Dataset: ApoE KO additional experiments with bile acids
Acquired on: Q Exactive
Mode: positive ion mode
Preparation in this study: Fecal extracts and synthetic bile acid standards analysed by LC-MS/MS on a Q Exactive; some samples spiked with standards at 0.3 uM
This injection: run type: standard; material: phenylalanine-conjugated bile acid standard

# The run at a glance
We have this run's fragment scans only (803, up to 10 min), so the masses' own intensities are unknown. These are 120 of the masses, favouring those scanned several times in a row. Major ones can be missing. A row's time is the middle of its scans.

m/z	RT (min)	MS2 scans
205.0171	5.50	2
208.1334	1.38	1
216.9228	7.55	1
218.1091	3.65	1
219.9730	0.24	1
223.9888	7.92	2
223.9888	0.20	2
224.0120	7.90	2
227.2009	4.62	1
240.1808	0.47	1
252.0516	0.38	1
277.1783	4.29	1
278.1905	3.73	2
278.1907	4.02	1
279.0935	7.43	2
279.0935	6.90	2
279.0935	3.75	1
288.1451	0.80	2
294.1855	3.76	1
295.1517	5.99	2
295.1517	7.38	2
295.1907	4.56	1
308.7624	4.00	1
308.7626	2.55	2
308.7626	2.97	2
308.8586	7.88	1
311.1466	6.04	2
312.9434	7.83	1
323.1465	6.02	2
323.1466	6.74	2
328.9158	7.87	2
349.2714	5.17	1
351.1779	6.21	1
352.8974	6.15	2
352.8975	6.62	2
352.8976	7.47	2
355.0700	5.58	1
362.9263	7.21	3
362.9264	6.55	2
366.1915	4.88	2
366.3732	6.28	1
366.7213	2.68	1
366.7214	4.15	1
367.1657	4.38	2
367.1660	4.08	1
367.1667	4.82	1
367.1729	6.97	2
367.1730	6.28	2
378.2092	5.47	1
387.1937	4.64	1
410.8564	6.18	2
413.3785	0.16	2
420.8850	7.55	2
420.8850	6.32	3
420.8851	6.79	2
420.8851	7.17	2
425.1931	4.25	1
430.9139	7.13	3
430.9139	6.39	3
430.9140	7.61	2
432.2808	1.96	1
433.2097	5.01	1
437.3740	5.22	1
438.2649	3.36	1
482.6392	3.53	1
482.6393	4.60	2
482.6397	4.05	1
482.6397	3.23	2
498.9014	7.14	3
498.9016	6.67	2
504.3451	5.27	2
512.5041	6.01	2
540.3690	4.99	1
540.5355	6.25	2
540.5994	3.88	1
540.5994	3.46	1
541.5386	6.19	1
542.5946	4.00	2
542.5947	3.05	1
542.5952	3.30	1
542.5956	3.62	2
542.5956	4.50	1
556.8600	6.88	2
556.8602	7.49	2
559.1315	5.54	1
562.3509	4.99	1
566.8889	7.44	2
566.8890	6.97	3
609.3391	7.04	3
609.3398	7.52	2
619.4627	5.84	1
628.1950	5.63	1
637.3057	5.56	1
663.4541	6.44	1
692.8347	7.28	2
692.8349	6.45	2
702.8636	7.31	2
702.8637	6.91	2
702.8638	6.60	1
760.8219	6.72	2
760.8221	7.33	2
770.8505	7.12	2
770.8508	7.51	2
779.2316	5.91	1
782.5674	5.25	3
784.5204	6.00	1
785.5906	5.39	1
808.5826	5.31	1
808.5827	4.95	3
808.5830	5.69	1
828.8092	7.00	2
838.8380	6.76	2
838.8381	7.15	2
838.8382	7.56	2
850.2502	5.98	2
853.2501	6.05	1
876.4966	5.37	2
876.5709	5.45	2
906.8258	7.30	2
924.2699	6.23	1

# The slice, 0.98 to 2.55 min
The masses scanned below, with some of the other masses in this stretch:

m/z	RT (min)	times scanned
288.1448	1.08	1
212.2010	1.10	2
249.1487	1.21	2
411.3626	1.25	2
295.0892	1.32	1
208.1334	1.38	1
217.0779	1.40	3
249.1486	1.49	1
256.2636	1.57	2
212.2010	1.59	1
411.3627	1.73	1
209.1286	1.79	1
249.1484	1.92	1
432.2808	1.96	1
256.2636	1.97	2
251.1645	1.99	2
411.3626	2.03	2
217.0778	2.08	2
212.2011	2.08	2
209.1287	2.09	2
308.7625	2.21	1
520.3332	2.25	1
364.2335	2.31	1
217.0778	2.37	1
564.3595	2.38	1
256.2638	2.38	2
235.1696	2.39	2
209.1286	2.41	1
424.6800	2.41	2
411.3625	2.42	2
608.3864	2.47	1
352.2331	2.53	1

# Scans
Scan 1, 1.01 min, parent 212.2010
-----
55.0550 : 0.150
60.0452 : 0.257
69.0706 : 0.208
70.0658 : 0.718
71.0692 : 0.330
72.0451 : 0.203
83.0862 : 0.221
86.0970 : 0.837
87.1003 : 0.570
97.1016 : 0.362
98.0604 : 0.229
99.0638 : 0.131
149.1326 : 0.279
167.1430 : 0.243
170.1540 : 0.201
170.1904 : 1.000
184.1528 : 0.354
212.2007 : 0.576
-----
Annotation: Likely formula C13H25NO ([M+H]+, ion C13H26NO+).
Candidates for C13H25NO [M+H]+, with the chance of each:
N-undec-10-enylacetamide, C=CCCCCCCCCCNC(C)=O 43%
other 57%
Peak formulas, by exact mass:
212.2007: C13H26NO+ precursor
170.1904: C11H24N+ (C2H2O lost)
170.1540: C10H20NO+ (C3H6 lost)
167.1430: C11H19O+ (C2H7N lost)
149.1326: C11H17+
98.0604: C5H8NO+
97.1016: C7H13+
86.0970: C5H12N+
83.0862: C6H11+
72.0451: C3H6NO+
70.0658: C4H8N+
69.0706: C5H9+
60.0452: C2H6NO+
55.0550: C4H7+

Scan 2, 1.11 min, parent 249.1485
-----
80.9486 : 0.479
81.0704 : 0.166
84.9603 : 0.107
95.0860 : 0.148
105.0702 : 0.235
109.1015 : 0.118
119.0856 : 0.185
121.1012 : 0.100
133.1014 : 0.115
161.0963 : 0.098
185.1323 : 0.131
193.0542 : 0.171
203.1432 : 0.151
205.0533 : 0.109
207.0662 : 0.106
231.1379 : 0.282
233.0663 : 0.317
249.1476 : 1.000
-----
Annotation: Precursor loses H2O to 231.1379, CH2O2 to 203.1432, CH2O2 + H2O to 185.1323. By mass alone: 133.1014 C10H13+, 121.1012 C9H13+, 119.0856 C9H11+, 109.1015 C8H13+, 105.0702 C8H9+, 95.0860 C7H11+, 81.0704 C6H9+. No confident formula. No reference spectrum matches.

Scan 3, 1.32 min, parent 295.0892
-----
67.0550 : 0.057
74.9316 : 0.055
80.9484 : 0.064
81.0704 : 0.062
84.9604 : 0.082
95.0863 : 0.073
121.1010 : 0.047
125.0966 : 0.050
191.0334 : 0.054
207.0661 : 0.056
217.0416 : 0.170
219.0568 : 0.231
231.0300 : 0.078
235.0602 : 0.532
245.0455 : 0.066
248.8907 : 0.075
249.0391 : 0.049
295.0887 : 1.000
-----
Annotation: Precursor loses C6H6 to 217.0416. By mass alone: 95.0863 C7H11+, 81.0704 C6H9+, 67.0550 C5H7+. No confident formula. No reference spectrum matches.

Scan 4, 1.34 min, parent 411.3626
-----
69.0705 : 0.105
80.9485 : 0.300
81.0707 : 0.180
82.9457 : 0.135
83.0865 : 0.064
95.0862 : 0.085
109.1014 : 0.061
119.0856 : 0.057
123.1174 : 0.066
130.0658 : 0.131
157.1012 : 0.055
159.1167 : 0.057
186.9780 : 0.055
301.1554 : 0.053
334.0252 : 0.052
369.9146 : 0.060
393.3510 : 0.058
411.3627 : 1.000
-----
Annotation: Best ion formula, uncertain: C29H47O+. A better scan would help confirm this.

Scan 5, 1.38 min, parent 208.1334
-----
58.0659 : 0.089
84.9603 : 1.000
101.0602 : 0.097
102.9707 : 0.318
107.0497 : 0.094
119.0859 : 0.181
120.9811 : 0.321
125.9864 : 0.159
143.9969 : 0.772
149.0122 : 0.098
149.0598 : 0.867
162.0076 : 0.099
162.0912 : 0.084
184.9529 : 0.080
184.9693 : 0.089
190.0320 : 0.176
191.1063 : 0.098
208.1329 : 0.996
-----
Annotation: Best ion formula, uncertain: C12H18NO2+. The call may need more than this one scan. Some main peaks are unassigned, so the spectrum may be mixed.

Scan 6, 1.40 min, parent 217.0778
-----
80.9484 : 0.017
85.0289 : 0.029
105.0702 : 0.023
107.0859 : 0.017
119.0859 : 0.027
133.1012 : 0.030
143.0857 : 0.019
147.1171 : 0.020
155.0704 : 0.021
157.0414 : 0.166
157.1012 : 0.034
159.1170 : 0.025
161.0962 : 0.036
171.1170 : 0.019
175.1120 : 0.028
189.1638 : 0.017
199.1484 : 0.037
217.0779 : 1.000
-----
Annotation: Best ion formula, uncertain: C13H14OP+.

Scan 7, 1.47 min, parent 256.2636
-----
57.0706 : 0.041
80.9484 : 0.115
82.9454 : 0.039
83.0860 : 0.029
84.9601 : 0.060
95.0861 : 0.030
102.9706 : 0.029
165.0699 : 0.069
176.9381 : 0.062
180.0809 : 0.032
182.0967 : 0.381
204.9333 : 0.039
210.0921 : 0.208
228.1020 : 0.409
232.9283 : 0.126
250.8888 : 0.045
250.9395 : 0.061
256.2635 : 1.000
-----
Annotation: Best ion formula, uncertain: C16H34NO+. The call may need more than this one scan. Some main peaks are unassigned, so the spectrum may be mixed.

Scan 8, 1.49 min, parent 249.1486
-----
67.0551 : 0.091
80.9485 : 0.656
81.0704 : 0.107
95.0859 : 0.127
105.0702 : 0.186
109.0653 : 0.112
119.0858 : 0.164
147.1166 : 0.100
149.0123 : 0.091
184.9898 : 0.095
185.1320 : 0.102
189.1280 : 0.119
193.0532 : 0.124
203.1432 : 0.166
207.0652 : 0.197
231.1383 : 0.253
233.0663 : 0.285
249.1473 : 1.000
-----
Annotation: Precursor loses H2O to 231.1383, CH2O2 to 203.1432, C2H4O2 to 189.1280, CH2O2 + H2O to 185.1320. By mass alone: 147.1166 C11H15+, 119.0858 C9H11+, 109.0653 C7H9O+, 105.0702 C8H9+, 95.0859 C7H11+, 81.0704 C6H9+. No confident formula. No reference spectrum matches.

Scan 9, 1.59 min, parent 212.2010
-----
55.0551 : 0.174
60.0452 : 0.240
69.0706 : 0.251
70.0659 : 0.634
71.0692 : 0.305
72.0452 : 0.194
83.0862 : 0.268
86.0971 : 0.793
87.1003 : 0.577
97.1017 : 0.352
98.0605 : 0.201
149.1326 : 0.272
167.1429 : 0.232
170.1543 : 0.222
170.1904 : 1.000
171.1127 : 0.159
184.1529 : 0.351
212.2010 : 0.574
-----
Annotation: Likely formula C13H25NO ([M+H]+, ion C13H26NO+).
Candidates for C13H25NO [M+H]+, with the chance of each:
N-undec-10-enylacetamide, C=CCCCCCCCCCNC(C)=O 43%
other 57%
Peak formulas, by exact mass:
212.2010: C13H26NO+ precursor
170.1904: C11H24N+ (C2H2O lost)
170.1543: C10H20NO+ (C3H6 lost)
167.1429: C11H19O+ (C2H7N lost)
149.1326: C11H17+
98.0605: C5H8NO+
97.1017: C7H13+
86.0971: C5H12N+
83.0862: C6H11+
72.0452: C3H6NO+
70.0659: C4H8N+
69.0706: C5H9+
60.0452: C2H6NO+
55.0551: C4H7+

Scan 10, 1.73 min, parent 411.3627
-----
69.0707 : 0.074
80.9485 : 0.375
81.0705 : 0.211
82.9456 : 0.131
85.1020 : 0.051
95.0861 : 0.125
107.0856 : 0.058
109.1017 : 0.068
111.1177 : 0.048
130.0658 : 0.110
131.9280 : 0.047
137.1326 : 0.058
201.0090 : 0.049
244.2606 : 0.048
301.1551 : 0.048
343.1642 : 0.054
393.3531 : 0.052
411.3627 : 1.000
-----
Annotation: Ion formula C29H47O+; adduct and structure open. Another ion of the same compound would help confirm this.

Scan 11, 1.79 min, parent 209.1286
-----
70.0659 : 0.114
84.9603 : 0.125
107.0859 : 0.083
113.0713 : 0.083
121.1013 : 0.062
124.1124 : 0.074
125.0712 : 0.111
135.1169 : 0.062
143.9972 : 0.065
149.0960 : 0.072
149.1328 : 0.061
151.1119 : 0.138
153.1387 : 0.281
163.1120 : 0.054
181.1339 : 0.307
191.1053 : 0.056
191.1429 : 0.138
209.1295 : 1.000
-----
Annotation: Best ion formula, uncertain: C11H17N2O2+.
Peak formulas, by exact mass:
209.1295: C11H17N2O2+ precursor
181.1339: C10H17N2O+ (CO lost)
153.1387: C9H17N2+ (C2O2 lost)
151.1119: C10H15O+ (CH2N2O lost)
149.0960: C10H13O+ (CH4N2O lost)
135.1169: C10H15+ (CH2N2O2 lost)
125.0712: C6H9N2O+ (C5H8O lost)
124.1124: C8H14N+ (C3H3NO2 lost)
121.1013: C9H13+ (C2H4N2O2 lost)
113.0713: C5H9N2O+ (C6H8O lost)
107.0859: C8H11+
70.0659: C4H8N+

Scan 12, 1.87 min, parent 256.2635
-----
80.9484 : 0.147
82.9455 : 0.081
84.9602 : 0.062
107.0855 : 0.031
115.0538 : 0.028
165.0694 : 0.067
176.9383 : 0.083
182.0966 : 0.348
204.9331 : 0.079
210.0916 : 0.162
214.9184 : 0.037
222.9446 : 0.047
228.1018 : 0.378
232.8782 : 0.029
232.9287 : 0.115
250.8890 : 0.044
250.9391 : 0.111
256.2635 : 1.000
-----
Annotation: Best ion formula, uncertain: C16H34NO+. The call may need more than this one scan. Some main peaks are unassigned, so the spectrum may be mixed.

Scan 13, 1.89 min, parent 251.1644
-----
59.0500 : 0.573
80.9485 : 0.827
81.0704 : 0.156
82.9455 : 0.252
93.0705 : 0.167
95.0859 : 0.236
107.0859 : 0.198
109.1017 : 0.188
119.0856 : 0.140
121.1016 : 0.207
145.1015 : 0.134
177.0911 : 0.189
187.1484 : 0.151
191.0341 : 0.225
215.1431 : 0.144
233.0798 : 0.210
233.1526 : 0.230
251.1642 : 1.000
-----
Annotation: Likely formula C15H22O3 ([M+H]+, ion C15H23O3+).
Peak formulas, by exact mass:
251.1642: C15H23O3+ precursor
215.1431: C15H19O+ (2 H2O lost)
187.1484: C14H19+ (CH2O2 + H2O lost)
177.0911: C11H13O2+ (C4H10O lost)
145.1015: C11H13+
121.1016: C9H13+
119.0856: C9H11+
109.1017: C8H13+
107.0859: C8H11+
95.0859: C7H11+
93.0705: C7H9+
81.0704: C6H9+
59.0500: C3H7O+

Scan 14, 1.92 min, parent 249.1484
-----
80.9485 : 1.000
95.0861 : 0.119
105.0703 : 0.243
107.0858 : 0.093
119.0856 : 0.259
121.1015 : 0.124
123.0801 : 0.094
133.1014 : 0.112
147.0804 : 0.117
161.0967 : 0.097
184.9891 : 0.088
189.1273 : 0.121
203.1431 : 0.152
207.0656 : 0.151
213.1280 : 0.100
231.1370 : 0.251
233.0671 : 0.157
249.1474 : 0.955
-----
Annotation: Precursor loses 2 H2O to 213.1280, CH2O2 to 203.1431, C2H4O2 to 189.1273. By mass alone: 133.1014 C10H13+, 121.1015 C9H13+, 119.0856 C9H11+, 107.0858 C8H11+, 105.0703 C8H9+, 95.0861 C7H11+. No confident formula. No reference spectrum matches.

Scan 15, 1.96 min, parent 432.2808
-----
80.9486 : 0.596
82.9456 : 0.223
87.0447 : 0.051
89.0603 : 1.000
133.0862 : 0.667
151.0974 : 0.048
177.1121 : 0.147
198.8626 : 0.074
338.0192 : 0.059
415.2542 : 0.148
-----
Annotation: [M+NH4]+ of C18H38O10, probably Nonaethylene glycol, OCCOCCOCCOCCOCCOCCOCCOCCOCCO. Likely class: Organooxygen compounds.
Candidates for C18H38O10 [M+NH4]+, with the chance of each:
Nonaethylene glycol, OCCOCCOCCOCCOCCOCCOCCOCCOCCO 84%
other 16%
Peak formulas, by exact mass:
415.2542: C18H39O10+ (NH3 lost)
177.1121: C8H17O4+ (*CCOCCOCCOCCO)
151.0974: C6H15O4+ (*OCCOCCOCCO)
133.0862: C6H13O3+ (*CCOCCOCCO)
89.0603: C4H9O2+ (*CCOCCO)
87.0447: C4H7O2+

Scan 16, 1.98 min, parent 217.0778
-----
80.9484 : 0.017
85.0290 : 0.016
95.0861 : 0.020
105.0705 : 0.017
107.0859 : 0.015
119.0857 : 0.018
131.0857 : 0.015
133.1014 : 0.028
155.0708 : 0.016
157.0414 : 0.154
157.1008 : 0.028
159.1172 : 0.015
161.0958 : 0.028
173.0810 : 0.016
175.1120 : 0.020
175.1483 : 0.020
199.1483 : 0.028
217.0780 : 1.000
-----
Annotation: Best ion formula, uncertain: C13H14OP+.

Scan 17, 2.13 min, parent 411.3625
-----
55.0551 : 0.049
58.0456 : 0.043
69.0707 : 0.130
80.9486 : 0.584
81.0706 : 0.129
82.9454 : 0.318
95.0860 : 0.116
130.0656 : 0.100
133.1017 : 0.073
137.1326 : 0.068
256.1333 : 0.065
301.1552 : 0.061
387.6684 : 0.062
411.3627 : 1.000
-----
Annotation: Best ion formula, uncertain: C29H47O+. Another ion of the same compound would help confirm this.

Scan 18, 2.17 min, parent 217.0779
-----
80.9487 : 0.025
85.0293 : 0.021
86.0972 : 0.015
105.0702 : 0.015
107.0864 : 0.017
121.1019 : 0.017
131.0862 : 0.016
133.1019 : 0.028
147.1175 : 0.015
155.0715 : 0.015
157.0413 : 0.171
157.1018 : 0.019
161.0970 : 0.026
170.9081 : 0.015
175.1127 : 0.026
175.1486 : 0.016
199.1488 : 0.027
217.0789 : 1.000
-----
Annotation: Best ion formula, uncertain: C13H14OP+.

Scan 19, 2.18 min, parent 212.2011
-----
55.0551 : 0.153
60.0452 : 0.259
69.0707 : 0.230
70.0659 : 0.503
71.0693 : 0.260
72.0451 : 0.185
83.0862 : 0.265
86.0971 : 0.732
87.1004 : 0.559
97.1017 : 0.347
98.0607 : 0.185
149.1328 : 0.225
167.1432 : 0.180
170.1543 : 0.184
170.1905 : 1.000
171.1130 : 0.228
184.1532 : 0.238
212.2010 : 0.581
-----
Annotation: Likely formula C13H25NO ([M+H]+, ion C13H26NO+).
Candidates for C13H25NO [M+H]+, with the chance of each:
N-undec-10-enylacetamide, C=CCCCCCCCCCNC(C)=O 43%
other 57%
Peak formulas, by exact mass:
212.2010: C13H26NO+ precursor
170.1905: C11H24N+ (C2H2O lost)
170.1543: C10H20NO+ (C3H6 lost)
167.1432: C11H19O+ (C2H7N lost)
149.1328: C11H17+
98.0607: C5H8NO+
97.1017: C7H13+
86.0971: C5H12N+
83.0862: C6H11+
72.0451: C3H6NO+
70.0659: C4H8N+
69.0707: C5H9+
60.0452: C2H6NO+
55.0551: C4H7+

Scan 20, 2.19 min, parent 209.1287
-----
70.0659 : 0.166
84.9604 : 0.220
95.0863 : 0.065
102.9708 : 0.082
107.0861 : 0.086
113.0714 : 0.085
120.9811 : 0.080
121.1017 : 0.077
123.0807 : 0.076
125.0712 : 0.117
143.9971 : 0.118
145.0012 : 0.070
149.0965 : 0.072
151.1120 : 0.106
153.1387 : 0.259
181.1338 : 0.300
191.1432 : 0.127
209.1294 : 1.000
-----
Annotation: Best ion formula, uncertain: C11H17N2O2+. The call may need more than this one scan.
Peak formulas, by exact mass:
209.1294: C11H17N2O2+ precursor
181.1338: C10H17N2O+ (CO lost)
153.1387: C9H17N2+ (C2O2 lost)
151.1120: C10H15O+ (CH2N2O lost)
149.0965: C10H13O+ (CH4N2O lost)
125.0712: C6H9N2O+ (C5H8O lost)
123.0807: C8H11O+ (C3H6N2O lost)
121.1017: C9H13+ (C2H4N2O2 lost)
113.0714: C5H9N2O+ (C6H8O lost)
107.0861: C8H11+
95.0863: C7H11+
70.0659: C4H8N+

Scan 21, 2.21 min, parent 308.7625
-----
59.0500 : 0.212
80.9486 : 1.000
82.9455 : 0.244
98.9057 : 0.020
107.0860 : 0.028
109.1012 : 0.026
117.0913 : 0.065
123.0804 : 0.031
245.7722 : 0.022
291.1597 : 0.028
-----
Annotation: Reads as inorganic or metal-containing ion.

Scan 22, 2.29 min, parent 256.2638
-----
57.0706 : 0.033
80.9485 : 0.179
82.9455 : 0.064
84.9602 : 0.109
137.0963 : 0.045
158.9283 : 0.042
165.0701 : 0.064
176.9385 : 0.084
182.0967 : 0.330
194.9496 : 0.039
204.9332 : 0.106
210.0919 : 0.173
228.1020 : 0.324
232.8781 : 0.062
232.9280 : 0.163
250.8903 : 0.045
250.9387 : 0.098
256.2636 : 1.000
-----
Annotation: Best ion formula, uncertain: C16H34NO+. The call may need more than this one scan. Some main peaks are unassigned, so the spectrum may be mixed.

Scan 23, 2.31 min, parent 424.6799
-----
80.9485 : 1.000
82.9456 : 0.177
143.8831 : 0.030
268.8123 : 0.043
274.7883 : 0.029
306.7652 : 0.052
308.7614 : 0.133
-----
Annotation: Reads as inorganic or metal-containing ion.

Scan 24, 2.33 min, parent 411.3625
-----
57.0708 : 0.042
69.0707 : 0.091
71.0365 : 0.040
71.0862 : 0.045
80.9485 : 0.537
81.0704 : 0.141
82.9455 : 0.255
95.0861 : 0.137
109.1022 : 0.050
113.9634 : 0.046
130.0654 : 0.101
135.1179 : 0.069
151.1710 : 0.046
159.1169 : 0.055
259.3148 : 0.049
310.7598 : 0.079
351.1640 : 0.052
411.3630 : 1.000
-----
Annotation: Best ion formula, uncertain: C29H47O+. Another ion of the same compound would help confirm this.

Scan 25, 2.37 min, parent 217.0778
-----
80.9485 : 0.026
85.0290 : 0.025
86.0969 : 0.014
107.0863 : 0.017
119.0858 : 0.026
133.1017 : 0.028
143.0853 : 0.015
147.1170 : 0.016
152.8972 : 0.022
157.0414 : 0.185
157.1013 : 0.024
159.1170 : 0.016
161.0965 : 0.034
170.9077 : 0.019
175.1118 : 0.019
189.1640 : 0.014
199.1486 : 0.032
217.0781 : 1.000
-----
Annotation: Best ion formula, uncertain: C13H14OP+.

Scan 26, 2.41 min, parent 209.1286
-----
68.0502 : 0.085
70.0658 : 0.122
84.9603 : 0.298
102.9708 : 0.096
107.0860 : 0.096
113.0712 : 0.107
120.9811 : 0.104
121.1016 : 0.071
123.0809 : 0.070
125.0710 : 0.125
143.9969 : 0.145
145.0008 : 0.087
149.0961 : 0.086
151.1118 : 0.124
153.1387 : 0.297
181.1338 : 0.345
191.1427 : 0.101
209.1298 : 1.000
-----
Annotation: Best ion formula, uncertain: C11H17N2O2+. The call may need more than this one scan.
Peak formulas, by exact mass:
209.1298: C11H17N2O2+ precursor
181.1338: C10H17N2O+ (CO lost)
153.1387: C9H17N2+ (C2O2 lost)
151.1118: C10H15O+ (CH2N2O lost)
149.0961: C10H13O+ (CH4N2O lost)
125.0710: C6H9N2O+ (C5H8O lost)
123.0809: C8H11O+ (C3H6N2O lost)
121.1016: C9H13+ (C2H4N2O2 lost)
113.0712: C5H9N2O+ (C6H8O lost)
107.0860: C8H11+
70.0658: C4H8N+
68.0502: C4H6N+

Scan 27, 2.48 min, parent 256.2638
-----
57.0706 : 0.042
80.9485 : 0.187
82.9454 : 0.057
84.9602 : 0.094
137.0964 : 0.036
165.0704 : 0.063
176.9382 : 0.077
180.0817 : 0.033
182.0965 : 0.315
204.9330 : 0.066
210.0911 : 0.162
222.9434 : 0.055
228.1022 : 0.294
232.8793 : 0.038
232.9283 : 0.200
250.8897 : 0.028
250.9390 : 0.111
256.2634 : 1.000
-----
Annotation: Best ion formula, uncertain: C16H34NO+. The call may need more than this one scan. Some main peaks are unassigned, so the spectrum may be mixed.

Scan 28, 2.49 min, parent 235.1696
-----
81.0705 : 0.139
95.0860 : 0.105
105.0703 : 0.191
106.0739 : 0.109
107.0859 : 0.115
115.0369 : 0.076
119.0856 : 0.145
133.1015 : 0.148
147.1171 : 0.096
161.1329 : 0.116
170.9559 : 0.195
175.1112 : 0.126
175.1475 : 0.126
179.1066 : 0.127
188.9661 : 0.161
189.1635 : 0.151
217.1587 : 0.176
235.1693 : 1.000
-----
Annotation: Ion formula C15H23O2+; adduct and structure open.
Peak formulas, by exact mass:
235.1693: C15H23O2+ precursor
217.1587: C15H21O+ (H2O lost)
189.1635: C14H21+ (CH2O2 lost)
179.1066: C11H15O2+ (C4H8 lost)
175.1112: C12H15O+ (C3H8O lost)
161.1329: C12H17+ (C3H6O2 lost)
147.1171: C11H15+ (C4H8O2 lost)
133.1015: C10H13+
119.0856: C9H11+
107.0859: C8H11+
105.0703: C8H9+
95.0860: C7H11+
81.0705: C6H9+

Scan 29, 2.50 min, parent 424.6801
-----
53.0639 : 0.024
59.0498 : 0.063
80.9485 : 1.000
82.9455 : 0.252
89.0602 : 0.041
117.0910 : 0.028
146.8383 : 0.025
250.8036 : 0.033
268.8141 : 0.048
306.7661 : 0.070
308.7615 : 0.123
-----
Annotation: Reads as inorganic or metal-containing ion.

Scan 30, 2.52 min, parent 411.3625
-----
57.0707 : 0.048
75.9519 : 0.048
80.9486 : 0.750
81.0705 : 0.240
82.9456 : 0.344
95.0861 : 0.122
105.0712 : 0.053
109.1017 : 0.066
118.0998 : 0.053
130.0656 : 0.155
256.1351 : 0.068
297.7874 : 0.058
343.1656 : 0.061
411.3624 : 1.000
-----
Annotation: Best ion formula, uncertain: C29H47O+. Another ion of the same compound would help confirm this.

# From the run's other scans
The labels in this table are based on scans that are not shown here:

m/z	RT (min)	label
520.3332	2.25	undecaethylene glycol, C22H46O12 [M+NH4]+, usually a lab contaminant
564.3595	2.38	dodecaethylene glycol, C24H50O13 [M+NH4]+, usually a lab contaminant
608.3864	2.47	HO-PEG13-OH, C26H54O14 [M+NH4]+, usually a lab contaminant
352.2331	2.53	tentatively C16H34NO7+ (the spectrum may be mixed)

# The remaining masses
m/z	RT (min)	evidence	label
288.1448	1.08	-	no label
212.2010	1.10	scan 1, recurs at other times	probably C13H25NO [M+H]+ (perhaps background, or a peak's tail)
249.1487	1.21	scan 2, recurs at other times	no label (perhaps background, or a peak's tail)
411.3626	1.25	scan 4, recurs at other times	tentatively C29H47O+ (perhaps background, or a peak's tail)
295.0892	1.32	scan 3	no label
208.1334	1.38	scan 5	tentatively C12H18NO2+ (the spectrum may be mixed)
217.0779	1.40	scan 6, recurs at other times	tentatively C13H14OP+ (perhaps background, or a peak's tail)
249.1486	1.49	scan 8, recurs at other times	no label (perhaps background, or a peak's tail)
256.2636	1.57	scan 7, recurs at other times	tentatively C16H34NO+ (the spectrum may be mixed) (perhaps background, or a peak's tail)
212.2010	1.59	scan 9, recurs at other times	probably C13H25NO [M+H]+ (perhaps background, or a peak's tail)
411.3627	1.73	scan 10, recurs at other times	probably C29H47O+ (perhaps background, or a peak's tail)
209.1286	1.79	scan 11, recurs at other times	tentatively C11H17N2O2+ (perhaps background, or a peak's tail)
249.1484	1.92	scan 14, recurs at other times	no label (perhaps background, or a peak's tail)
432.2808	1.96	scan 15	likely Nonaethylene glycol, C18H38O10 [M+NH4]+, usually a lab contaminant
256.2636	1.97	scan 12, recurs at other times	tentatively C16H34NO+ (the spectrum may be mixed) (perhaps background, or a peak's tail)
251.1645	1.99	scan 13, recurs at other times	probably C15H22O3 [M+H]+ (perhaps background, or a peak's tail)
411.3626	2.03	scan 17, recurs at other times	tentatively C29H47O+ (perhaps background, or a peak's tail)
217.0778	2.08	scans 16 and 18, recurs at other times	tentatively C13H14OP+ (perhaps background, or a peak's tail)
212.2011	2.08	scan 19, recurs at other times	probably C13H25NO [M+H]+ (perhaps background, or a peak's tail)
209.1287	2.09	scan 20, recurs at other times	tentatively C11H17N2O2+ (perhaps background, or a peak's tail)
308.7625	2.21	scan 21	probably an inorganic or metal-containing ion
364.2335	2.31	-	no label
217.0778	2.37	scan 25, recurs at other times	tentatively C13H14OP+ (perhaps background, or a peak's tail)
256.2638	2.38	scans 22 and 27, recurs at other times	tentatively C16H34NO+ (the spectrum may be mixed) (perhaps background, or a peak's tail)
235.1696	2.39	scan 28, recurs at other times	C15H23O2+ (perhaps background, or a peak's tail)
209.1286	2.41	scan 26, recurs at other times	tentatively C11H17N2O2+ (perhaps background, or a peak's tail)
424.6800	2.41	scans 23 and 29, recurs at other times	probably an inorganic or metal-containing ion (perhaps background, or a peak's tail)
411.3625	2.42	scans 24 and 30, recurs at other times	tentatively C29H47O+ (perhaps background, or a peak's tail)